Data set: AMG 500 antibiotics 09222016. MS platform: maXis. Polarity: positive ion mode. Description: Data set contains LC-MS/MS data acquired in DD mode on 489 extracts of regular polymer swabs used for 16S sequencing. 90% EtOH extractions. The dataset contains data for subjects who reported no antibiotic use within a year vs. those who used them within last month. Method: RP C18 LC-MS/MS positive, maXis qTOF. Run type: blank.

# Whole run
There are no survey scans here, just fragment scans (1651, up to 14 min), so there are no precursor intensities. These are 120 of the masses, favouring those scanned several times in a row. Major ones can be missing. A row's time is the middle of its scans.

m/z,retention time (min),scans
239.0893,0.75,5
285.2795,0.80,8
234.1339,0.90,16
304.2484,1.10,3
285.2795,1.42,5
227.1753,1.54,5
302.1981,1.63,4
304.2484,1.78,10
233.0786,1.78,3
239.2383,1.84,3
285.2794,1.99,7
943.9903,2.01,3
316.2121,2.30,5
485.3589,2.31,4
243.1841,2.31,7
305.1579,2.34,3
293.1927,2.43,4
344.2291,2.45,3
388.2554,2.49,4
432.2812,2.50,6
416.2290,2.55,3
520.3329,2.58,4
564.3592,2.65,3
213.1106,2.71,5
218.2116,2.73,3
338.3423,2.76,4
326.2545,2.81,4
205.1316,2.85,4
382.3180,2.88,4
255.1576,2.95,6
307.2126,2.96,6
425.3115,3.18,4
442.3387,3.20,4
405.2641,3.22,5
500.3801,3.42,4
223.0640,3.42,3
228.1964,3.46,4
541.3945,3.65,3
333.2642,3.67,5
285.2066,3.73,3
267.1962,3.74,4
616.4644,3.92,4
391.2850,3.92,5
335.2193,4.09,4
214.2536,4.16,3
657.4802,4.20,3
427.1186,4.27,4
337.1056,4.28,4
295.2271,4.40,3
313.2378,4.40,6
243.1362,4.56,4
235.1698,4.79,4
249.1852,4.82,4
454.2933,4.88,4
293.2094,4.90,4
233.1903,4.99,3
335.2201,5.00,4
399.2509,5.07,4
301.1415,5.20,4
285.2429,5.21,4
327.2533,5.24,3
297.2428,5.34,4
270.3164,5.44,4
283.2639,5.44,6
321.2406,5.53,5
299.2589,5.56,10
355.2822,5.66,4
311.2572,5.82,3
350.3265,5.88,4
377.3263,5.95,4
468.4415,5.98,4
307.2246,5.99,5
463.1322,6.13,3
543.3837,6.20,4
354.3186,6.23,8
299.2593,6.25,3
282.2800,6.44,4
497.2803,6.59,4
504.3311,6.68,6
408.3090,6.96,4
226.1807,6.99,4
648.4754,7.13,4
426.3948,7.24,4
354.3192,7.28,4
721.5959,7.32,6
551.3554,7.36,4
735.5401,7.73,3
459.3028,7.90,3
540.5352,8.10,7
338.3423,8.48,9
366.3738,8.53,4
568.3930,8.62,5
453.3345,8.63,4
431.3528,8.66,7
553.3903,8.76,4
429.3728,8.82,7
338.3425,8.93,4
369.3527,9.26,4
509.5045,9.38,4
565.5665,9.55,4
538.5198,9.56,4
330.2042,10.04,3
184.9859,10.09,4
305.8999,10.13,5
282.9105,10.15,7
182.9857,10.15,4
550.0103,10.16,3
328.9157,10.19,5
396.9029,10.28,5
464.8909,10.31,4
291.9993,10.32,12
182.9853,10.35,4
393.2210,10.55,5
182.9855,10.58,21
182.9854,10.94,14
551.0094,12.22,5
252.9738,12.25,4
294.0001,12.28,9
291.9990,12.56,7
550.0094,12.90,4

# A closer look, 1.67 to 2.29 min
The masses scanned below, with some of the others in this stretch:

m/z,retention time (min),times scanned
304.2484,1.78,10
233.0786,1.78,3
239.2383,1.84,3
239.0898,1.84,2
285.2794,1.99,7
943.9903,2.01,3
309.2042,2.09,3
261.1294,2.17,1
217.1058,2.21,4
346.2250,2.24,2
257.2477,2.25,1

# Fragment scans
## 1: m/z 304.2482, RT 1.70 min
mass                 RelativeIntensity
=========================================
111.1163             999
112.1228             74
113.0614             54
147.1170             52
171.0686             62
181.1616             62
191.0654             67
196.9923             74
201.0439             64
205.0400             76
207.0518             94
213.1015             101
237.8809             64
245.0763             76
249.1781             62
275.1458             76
Ion formula C16H34NO4+; adduct and structure open. (p = 0.95).
Peaks: 147.1170 C11H15+; 111.1163 C8H15+

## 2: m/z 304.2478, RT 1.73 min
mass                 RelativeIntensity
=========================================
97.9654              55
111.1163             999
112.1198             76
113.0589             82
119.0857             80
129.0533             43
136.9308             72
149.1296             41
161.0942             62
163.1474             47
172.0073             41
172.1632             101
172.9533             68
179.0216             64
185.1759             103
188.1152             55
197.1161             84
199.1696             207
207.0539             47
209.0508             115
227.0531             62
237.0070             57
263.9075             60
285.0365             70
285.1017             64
Ion formula probably C16H34NO4+. (p = 0.87).
Peaks: 199.1696 C12H23O2+; 163.1474 C12H19+; 119.0857 C9H11+; 113.0589 C6H9O2+; 111.1163 C8H15+

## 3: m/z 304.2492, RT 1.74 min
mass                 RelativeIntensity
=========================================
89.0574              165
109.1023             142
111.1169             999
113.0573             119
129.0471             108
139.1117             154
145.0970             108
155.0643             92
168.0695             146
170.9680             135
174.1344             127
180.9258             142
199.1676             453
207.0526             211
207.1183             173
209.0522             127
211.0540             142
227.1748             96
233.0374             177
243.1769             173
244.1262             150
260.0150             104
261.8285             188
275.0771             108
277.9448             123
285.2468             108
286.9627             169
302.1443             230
Ion formula probably C16H34NO4+. Some main peaks are unassigned, so the spectrum may be mixed.

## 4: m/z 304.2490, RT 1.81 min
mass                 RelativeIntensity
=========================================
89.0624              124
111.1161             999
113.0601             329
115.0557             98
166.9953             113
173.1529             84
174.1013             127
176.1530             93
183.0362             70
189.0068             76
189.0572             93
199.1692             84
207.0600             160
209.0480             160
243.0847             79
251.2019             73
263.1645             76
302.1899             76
Ion formula probably C16H34NO4+. (p = 0.86).
Peaks: 251.2019 C16H27O2+ loss of 2 H2O + NH3; 199.1692 C12H23O2+; 173.1529 C10H21O2+; 113.0601 C6H9O2+; 111.1161 C8H15+

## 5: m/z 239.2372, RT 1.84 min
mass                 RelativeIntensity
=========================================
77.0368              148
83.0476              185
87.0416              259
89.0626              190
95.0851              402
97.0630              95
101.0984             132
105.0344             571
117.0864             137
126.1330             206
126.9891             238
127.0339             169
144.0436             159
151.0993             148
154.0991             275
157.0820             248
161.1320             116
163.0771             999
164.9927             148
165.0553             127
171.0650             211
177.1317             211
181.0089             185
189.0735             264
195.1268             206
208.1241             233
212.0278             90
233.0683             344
Ion formula probably C16H31O+.

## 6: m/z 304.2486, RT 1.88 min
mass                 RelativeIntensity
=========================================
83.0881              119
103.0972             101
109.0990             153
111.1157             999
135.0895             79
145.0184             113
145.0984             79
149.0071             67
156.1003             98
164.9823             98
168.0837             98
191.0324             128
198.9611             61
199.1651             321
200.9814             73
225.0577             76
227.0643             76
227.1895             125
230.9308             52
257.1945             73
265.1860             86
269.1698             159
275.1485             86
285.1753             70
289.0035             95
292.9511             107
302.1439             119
Ion formula probably C16H34NO4+.

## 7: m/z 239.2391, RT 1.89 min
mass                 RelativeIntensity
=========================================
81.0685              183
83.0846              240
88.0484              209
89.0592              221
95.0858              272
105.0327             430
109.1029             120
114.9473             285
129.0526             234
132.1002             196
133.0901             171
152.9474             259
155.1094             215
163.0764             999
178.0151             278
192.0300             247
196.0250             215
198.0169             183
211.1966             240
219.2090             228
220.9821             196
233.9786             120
Low-mass fragments fit 95.0858 C7H11+. No confident formula. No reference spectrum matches.

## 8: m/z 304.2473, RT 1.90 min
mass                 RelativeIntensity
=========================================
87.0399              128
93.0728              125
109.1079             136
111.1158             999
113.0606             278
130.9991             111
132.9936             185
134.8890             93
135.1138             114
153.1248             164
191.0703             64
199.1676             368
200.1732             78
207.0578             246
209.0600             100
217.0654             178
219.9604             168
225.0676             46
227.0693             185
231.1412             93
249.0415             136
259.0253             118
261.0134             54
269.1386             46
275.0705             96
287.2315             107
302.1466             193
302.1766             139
Ion formula probably C16H34NO4+. Some main peaks are unassigned, so the spectrum may be mixed.

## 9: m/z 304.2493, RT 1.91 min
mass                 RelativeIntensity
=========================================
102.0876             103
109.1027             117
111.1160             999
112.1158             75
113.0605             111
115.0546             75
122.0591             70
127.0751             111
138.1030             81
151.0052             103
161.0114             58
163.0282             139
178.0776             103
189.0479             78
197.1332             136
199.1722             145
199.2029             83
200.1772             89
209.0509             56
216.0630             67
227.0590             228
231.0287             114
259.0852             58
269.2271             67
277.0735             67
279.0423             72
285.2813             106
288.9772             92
Ion formula probably C16H34NO4+. A better scan would help confirm this.

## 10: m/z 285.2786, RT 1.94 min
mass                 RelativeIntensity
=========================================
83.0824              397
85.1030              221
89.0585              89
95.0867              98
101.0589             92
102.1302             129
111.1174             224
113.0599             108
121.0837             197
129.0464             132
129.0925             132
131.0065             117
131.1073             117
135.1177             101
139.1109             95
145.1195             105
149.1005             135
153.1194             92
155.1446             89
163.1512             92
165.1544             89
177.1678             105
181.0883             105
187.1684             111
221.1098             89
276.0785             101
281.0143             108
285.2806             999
Ion formula C18H37O2+; adduct and structure open.

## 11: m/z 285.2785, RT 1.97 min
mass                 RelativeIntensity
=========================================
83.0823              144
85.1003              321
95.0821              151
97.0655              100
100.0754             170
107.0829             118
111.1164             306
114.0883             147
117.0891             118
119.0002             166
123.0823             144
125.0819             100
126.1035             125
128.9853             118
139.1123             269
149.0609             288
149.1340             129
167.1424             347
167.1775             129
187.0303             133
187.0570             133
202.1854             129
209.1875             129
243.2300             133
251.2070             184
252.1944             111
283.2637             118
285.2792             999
Ion formula probably C18H37O2+.

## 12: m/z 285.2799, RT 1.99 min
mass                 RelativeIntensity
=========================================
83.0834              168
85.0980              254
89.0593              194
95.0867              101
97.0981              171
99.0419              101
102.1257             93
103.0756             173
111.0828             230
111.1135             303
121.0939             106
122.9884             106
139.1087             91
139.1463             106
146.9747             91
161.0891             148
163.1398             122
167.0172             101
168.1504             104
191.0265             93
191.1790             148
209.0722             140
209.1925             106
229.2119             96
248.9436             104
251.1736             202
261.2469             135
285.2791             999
Ion formula probably C18H37O2+. Some main peaks are unassigned, so the spectrum may be mixed.

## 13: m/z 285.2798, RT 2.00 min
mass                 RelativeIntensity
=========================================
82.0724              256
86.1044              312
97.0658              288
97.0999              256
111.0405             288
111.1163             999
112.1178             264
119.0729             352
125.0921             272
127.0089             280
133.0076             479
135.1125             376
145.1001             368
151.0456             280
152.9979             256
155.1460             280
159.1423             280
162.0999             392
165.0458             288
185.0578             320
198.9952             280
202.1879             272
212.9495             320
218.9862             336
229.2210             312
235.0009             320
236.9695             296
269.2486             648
Low-mass fragments fit 111.1163 C8H15+. No confident formula. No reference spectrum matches.

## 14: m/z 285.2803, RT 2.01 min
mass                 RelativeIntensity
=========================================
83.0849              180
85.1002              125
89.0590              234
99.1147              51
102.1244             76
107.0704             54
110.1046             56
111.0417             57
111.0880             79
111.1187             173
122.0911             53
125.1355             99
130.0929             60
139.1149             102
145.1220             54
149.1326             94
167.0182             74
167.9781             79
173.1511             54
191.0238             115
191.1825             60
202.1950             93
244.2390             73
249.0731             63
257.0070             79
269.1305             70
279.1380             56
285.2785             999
Ion formula C18H37O2+; adduct and structure open. A better scan would help confirm this.

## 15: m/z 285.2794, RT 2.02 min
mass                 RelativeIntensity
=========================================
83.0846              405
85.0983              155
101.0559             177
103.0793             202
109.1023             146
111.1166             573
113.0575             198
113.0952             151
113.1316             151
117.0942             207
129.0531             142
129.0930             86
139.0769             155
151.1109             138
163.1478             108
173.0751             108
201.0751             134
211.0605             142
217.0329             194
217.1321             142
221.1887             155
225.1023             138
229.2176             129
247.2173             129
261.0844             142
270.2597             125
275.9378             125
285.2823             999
Mass differences fit C4H8 to 229.2176. Low-mass fragments fit 113.1316 C8H17+, 111.1166 C8H15+, 83.0846 C6H11+. No confident formula. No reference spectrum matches.

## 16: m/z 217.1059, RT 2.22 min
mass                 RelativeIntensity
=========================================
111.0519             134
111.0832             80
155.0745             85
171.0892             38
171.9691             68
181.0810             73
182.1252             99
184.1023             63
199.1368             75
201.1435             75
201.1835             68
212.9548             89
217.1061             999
Ion formula probably C9H14N4NaO+. A better scan would help confirm this.

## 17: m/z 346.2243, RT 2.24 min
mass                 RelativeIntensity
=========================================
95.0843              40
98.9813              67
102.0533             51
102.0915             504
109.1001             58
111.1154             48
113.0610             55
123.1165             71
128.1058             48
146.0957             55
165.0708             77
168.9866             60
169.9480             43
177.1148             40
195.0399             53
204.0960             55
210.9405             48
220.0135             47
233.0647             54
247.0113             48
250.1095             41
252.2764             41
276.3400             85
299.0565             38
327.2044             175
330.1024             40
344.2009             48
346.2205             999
Ion formula probably C17H32NO6+. This spectrum alone may not be enough to confirm it. (p = 0.70).
Ranked candidates for C17H31NO6 [M+H]+: CC1(C)CC(O)CC(C)(C)N1CCOC(=O)CCC(=O)OCCO (in silico) 10%; COC(=O)CC(OCCN1C(C)(C)CC(O)CC1(C)C)C(=O)OC 3%; other 87%
Peaks: 346.2205 C17H32NO6+ (precursor); 327.2044 C17H29NO5+•; 165.0708 C13H9+; 146.0957 C10H12N+; 123.1165 C9H15+; 109.1001 C8H13+; 102.0915 C5H12NO+

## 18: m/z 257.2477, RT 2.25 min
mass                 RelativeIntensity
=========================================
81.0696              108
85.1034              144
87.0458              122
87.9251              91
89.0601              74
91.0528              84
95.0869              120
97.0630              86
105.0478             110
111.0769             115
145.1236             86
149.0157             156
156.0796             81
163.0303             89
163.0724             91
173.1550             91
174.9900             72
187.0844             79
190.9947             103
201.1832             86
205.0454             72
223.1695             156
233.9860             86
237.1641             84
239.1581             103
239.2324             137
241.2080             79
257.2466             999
Ion formula probably C16H33O2+.

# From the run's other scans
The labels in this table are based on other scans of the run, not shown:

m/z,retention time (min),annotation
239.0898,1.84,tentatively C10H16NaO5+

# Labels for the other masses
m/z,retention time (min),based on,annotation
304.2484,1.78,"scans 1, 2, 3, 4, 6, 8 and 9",C16H34NO4+
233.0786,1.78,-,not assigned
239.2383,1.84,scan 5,tentatively C16H31O+
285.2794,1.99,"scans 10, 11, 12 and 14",probably C18H37O2+
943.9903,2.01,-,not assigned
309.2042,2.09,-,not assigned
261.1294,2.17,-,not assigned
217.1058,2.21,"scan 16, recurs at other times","tentatively C9H14N4NaO+ (perhaps background, or a peak's tail)"
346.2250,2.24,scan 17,tentatively C17H32NO6+
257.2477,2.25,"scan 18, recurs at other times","tentatively C16H33O2+ (perhaps background, or a peak's tail)"